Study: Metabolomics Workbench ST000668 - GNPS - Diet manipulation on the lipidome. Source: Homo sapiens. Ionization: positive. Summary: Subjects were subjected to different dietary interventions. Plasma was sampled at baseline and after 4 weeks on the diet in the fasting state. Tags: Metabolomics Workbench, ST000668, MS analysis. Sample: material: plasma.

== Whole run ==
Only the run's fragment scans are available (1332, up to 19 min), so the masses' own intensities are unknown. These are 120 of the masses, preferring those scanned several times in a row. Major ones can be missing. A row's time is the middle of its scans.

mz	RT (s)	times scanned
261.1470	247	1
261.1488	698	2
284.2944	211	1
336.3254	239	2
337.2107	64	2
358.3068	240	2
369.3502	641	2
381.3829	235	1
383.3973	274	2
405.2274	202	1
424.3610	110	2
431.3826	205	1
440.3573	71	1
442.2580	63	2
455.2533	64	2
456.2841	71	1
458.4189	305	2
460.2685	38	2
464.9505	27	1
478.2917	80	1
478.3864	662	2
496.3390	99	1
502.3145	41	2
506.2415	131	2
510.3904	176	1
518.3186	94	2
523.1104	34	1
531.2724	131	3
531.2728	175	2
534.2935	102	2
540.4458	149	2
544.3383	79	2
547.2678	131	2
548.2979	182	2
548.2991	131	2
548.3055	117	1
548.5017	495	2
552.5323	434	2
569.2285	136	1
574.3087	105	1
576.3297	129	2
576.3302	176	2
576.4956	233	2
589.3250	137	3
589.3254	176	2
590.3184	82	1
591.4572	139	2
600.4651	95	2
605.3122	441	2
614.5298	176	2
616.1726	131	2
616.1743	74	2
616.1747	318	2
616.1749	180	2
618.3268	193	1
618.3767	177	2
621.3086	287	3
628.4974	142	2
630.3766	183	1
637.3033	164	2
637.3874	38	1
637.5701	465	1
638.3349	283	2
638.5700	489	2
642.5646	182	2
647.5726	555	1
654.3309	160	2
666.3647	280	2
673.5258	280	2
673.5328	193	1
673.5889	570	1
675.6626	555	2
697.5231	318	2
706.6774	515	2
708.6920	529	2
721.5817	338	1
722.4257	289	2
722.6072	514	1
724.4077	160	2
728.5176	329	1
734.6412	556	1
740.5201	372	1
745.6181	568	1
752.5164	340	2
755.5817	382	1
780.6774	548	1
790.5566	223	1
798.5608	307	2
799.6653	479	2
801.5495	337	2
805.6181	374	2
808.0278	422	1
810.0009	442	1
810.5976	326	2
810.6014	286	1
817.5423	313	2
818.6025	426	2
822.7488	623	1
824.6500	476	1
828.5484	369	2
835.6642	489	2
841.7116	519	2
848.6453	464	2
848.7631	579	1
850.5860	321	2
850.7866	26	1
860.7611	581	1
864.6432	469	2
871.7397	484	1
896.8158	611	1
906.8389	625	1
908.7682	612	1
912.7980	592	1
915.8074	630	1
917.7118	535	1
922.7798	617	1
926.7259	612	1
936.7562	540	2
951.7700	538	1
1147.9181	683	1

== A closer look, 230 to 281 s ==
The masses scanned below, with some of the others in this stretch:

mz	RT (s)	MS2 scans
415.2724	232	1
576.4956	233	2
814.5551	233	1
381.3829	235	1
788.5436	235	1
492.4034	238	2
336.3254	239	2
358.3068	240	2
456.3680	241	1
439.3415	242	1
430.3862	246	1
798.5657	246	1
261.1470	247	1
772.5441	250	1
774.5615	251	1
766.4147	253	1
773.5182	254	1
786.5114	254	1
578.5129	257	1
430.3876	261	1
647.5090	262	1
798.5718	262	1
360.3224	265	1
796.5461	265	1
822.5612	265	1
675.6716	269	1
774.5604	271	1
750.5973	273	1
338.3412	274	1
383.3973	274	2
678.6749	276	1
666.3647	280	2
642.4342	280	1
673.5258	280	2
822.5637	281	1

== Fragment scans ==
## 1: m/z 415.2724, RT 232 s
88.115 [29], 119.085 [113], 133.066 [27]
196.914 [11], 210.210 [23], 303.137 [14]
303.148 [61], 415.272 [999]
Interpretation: Ion formula probably C28H35N2O+. Confidence 0.71.
Fragment ions: m/z 119.085 C9H11+; m/z 303.148 C20H19N2O+ (loss of C8H16); m/z 415.272 C28H35N2O+ precursor

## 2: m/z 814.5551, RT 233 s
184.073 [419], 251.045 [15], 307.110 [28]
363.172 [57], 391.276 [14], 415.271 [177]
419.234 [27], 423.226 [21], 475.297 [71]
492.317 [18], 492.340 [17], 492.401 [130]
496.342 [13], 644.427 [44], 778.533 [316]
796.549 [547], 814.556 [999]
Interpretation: A weak lead: PC O-36:5;O3, C44H80NO10P, [M+H]+. Confidence 0.55.
Fragment ions: m/z 184.073 C5H15NO4P+; m/z 644.427 C34H63NO8P+ (loss of C10H18O2); m/z 778.533 C44H77NO8P+ (loss of 2 H2O); m/z 796.549 C44H79NO9P+ (loss of H2O); m/z 814.556 C44H81NO10P+ precursor

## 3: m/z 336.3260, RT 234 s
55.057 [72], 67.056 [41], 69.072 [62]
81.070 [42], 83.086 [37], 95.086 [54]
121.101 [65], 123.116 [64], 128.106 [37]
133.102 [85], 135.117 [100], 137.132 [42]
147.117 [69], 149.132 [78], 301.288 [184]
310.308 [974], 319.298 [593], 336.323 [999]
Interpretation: A weak lead: FA 22:2 amide, C22H41NO, [M+H]+. This scan alone may not settle the call. Confidence 0.63.
Fragment ions: m/z 81.070 C6H9+; m/z 95.086 C7H11+; m/z 121.101 C9H13+; m/z 123.116 C9H15+; m/z 133.102 C10H13+; m/z 135.117 C10H15+; m/z 137.132 C10H17+ (loss of C12H25NO); m/z 147.117 C11H15+; m/z 149.132 C11H17+ (loss of C11H25NO); m/z 301.288 C22H37+ (loss of H2O + NH3); m/z 310.308 C20H40NO+ (loss of C2H2); m/z 319.298 C22H39O+ (loss of NH3); m/z 336.323 C22H42NO+ precursor

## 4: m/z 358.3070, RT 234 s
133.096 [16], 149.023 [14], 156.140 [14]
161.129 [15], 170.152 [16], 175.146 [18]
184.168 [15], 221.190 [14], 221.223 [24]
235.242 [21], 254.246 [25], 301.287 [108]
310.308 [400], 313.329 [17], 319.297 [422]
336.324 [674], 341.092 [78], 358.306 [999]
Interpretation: Comes out with scan 3, and together they fit one molecule, C22H41NO, as [M+H]+ there and [M+Na]+ here. The ion is then C22H41NNaO+.
Fragment ions: m/z 310.308 C20H40NO+ (loss of C2HNa); m/z 358.306 C22H41NNaO+ precursor

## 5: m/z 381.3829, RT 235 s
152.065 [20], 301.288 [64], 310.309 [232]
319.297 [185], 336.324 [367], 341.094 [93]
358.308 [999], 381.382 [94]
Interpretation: Ion formula C24H49N2O+; adduct and structure open. This scan alone may not settle the call. Some main peaks are unassigned, so the spectrum may be mixed.

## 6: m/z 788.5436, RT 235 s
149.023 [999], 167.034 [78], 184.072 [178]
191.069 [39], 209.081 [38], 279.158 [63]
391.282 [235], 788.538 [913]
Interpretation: Ion formula probably C42H79NO10P+. This scan alone may not settle the call. Confidence 0.71.
Fragment ions: m/z 149.023 C8H5O3+; m/z 167.034 C8H7O4+; m/z 184.072 C5H15NO4P+; m/z 279.158 C16H23O4+; m/z 391.282 C24H39O4+; m/z 788.538 C42H79NO10P+ precursor

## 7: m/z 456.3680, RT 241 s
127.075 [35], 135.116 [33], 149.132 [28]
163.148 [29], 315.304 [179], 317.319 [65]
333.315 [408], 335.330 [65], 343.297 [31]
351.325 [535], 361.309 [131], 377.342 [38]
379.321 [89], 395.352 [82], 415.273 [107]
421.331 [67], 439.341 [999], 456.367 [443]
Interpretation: Ion formula probably C26H50NO5+. Confidence 0.53.
Fragment ions: m/z 315.304 C23H39+; m/z 317.319 C23H41+ (loss of C3H9NO5); m/z 333.315 C23H41O+ (loss of C3H9NO4); m/z 335.330 C23H43O+ (loss of C3H7NO4); m/z 351.325 C23H43O2+ (loss of C3H7NO3); m/z 361.309 C24H41O2+; m/z 379.321 C24H43O3+ (loss of C2H7NO2); m/z 395.352 C25H47O3+ (loss of CH3NO2); m/z 421.331 C26H45O4+ (loss of H2O + NH3); m/z 439.341 C26H47O5+ (loss of NH3); m/z 456.367 C26H50NO5+ precursor
Ranked candidates for C26H46O5 [M+NH4]+: CCCCCCCCCCCCCCCCCC=C1CC(CO)(COC(C)=O)OC1=O (0.17); none of these (0.83)

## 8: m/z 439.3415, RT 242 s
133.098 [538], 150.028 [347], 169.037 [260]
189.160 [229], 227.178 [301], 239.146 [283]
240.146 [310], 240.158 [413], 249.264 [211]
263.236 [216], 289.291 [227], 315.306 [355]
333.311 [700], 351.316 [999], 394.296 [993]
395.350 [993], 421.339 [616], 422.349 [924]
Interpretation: No formula scored well. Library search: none.

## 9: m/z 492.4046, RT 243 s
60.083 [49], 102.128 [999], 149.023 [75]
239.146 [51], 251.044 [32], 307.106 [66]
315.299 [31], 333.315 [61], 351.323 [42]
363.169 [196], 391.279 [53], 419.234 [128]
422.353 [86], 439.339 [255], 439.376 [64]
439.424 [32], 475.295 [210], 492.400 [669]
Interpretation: By mass alone: 102.128 C6H16N+. Candidate ion formulas, none certain: C30H54NO4+, score 0.08. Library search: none.

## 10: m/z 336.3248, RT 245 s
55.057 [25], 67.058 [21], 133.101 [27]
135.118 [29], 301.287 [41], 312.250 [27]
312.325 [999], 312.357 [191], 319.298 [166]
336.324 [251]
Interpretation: Ion formula probably C22H42NO+.

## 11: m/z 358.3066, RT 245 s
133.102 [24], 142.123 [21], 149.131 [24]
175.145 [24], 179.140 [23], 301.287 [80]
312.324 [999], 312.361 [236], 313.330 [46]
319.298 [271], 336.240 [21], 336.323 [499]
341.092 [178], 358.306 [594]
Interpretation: Elutes with scan 3, and together they fit one molecule, C22H41NO, as [M+H]+ there and [M+Na]+ here. The ion is then C22H41NNaO+.

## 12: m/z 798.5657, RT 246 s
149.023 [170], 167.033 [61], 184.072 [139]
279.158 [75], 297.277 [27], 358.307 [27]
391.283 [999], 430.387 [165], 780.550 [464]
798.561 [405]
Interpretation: Ion formula probably C44H81NO9P+. This scan alone may not settle the call. Confidence 0.73.
Fragment ions: m/z 149.023 C8H5O3+; m/z 167.033 C8H7O4+; m/z 184.072 C5H15NO4P+; m/z 279.158 C16H23O4+; m/z 391.283 C24H39O4+; m/z 430.387 C25H52NO4+; m/z 780.550 C44H79NO8P+ (loss of H2O); m/z 798.561 C44H81NO9P+ precursor

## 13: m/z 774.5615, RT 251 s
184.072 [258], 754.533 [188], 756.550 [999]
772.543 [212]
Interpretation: A weak lead: PC 34:2;O, C42H80NO9P, [M+H]+. This scan alone may not settle the call. Confidence 0.69.
Fragment ions: m/z 184.072 C5H15NO4P+; m/z 756.550 C42H79NO8P+ (loss of H2O)

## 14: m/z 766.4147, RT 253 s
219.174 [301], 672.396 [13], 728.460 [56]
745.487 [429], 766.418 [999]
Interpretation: Ion formula probably C44H61KN3O6+. Another ion of the same compound would help confirm this.

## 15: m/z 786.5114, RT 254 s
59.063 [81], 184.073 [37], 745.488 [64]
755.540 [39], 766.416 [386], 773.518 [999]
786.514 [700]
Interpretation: Ion formula probably C46H68N5O6+. Another ion of the same compound would help confirm this. Some main peaks are unassigned, so the spectrum may be mixed.

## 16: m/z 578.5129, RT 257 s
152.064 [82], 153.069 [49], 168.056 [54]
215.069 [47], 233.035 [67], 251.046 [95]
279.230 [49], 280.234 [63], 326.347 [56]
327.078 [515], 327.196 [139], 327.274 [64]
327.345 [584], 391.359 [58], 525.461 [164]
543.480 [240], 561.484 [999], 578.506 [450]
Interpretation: Ion formula probably C36H68NO4+.

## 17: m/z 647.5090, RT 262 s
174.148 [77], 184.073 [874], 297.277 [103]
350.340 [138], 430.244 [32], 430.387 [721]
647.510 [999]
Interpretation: Fragments are those of a sphingomyelin. Mass fits SM 30:1;O2, C35H71N2O6P, as [M+H]+. Only the total of carbons and double bonds is known.
Fragment ions: m/z 174.148 C9H20NO2+; m/z 184.073 C5H15NO4P+; m/z 297.277 C19H37O2+; m/z 350.340 C23H44NO+; m/z 647.510 C35H72N2O6P+ precursor

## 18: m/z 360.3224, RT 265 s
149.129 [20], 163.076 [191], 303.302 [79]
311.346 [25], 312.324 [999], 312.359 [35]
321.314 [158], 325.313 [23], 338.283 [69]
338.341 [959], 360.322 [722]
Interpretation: Probably FA 22:1 amide, C22H43NO, as [M+Na]+. Another ion of the same compound would help confirm this. Confidence 0.72.
Fragment ions: m/z 312.324 C20H42NO+ (loss of C2HNa); m/z 360.322 C22H43NNaO+ precursor

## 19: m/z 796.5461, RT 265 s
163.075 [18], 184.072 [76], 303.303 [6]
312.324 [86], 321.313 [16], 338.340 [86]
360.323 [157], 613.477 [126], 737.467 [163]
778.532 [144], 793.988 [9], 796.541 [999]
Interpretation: Ion formula probably C44H79NO9P+. Confidence 0.52.
Fragment ions: m/z 163.075 C10H11O2+; m/z 184.072 C5H15NO4P+; m/z 312.324 C20H42NO+; m/z 321.313 C22H41O+; m/z 338.340 C22H44NO+; m/z 778.532 C44H77NO8P+ (loss of H2O); m/z 796.541 C44H79NO9P+ precursor

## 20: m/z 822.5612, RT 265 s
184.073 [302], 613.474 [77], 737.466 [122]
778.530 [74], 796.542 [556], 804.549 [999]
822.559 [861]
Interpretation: A weak lead: PC 38:6;O, C46H80NO9P, [M+H]+. Confidence 0.62.
Fragment ions: m/z 184.073 C5H15NO4P+; m/z 613.474 C39H66O3P+; m/z 737.466 C40H68NO9P+•; m/z 804.549 C46H79NO8P+ (loss of H2O); m/z 822.559 C46H81NO9P+ precursor

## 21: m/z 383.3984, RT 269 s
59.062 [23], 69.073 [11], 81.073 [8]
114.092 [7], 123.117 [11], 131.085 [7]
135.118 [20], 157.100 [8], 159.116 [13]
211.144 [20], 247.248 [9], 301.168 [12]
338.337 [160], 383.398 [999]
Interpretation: Ion formula C24H51N2O+; adduct and structure open. This scan alone may not settle the call.

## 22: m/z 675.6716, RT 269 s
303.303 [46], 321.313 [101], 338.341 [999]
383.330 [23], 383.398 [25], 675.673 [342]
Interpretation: Elutes with scan 18, and together they fit one molecule, C22H43NO, as [M+Na]+ there and [2M+H]+ here. The ion is then C44H87N2O2+.
Fragment ions: m/z 303.303 C22H39+; m/z 321.313 C22H41O+; m/z 338.341 C22H44NO+; m/z 675.673 C44H87N2O2+ precursor

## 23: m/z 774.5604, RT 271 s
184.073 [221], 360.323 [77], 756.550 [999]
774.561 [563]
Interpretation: A weak lead: PC 34:2;O, C42H80NO9P, [M+H]+. This scan alone may not settle the call. Confidence 0.69.
Fragment ions: m/z 184.073 C5H15NO4P+; m/z 756.550 C42H79NO8P+ (loss of H2O); m/z 774.561 C42H81NO9P+ precursor

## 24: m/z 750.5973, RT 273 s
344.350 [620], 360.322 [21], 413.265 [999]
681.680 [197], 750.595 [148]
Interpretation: Candidate ion formulas, none certain: C41H85NO8P+, score 0.51; C48H80NO5+, score 0.22. Top candidate: [M+H]+ of C41H84NO8P. Under C41H85NO8P+: fragment formulas: 413.265 C19H42O7P+, 344.350 C21H46NO2+. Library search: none.

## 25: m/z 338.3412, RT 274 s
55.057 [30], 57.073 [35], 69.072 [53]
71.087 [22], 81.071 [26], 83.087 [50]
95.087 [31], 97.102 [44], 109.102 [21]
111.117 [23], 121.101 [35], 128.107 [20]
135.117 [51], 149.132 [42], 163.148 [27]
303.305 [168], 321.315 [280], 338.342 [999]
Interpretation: Ion formula C22H44NO+; adduct and structure open. Confidence 1.00. Class: Fatty Acyls.
Fragment ions: m/z 97.102 C7H13+; m/z 109.102 C8H13+; m/z 111.117 C8H15+; m/z 121.101 C9H13+; m/z 128.107 C7H14NO+; m/z 135.117 C10H15+; m/z 149.132 C11H17+; m/z 163.148 C12H19+; m/z 303.305 C22H39+ (loss of H2O + NH3); m/z 321.315 C22H41O+ (loss of NH3); m/z 338.342 C22H44NO+ precursor

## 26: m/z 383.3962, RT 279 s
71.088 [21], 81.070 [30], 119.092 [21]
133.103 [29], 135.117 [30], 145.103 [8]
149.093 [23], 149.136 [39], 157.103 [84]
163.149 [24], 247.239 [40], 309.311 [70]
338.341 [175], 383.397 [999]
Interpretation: Ion formula probably C24H51N2O+. This scan alone may not settle the call.

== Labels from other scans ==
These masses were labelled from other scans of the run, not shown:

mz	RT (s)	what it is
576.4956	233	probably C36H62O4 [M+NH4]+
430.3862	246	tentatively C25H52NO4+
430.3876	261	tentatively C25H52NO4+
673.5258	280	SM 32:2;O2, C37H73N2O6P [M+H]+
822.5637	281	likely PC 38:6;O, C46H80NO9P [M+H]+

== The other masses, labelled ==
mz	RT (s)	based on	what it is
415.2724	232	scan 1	tentatively C28H35N2O+
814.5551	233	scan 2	tentatively PC O-36:5;O3, C44H80NO10P [M+H]+
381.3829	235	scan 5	probably C24H49N2O+ (the spectrum may be mixed)
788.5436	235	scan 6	tentatively C42H79NO10P+
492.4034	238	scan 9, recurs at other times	not assigned (perhaps background, or a peak's tail)
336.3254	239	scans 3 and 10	tentatively FA 22:2 amide, C22H41NO [M+H]+, usually a lab contaminant
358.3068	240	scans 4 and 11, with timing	probably [M+Na]+ of the molecule that gives 336.3254 (tentatively FA 22:2 amide), usually a lab contaminant
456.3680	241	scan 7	tentatively C26H50NO5+
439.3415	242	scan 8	not assigned
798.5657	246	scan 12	tentatively C44H81NO9P+
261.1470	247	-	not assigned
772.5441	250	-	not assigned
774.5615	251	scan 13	tentatively PC 34:2;O, C42H80NO9P [M+H]+
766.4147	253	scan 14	tentatively C44H61KN3O6+
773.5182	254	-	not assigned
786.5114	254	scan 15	tentatively C46H68N5O6+ (the spectrum may be mixed)
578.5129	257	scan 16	tentatively C36H68NO4+
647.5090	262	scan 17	SM 30:1;O2, C35H71N2O6P [M+H]+
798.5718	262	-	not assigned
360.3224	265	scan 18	likely FA 22:1 amide, C22H43NO [M+Na]+, usually a lab contaminant
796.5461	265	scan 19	tentatively C44H79NO9P+
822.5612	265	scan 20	tentatively PC 38:6;O, C46H80NO9P [M+H]+
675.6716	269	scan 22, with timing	probably [2M+H]+ of the molecule that gives 360.3224 (likely FA 22:1 amide), usually a lab contaminant
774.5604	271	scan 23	tentatively PC 34:2;O, C42H80NO9P [M+H]+
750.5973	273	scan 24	not assigned
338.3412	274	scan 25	C22H44NO+
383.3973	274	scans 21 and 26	probably C24H51N2O+
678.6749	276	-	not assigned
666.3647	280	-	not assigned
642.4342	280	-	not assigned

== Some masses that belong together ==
- At 239 s, 2 masses probably come from one molecule, tentatively FA 22:2 amide (C22H41NO), usually a lab contaminant: 336.3254 [M+H]+ and 358.3068 [M+Na]+.
- At 265 s, 2 masses probably come from one molecule, likely FA 22:1 amide (C22H43NO), usually a lab contaminant: 360.3224 [M+Na]+ and 675.6716 [2M+H]+.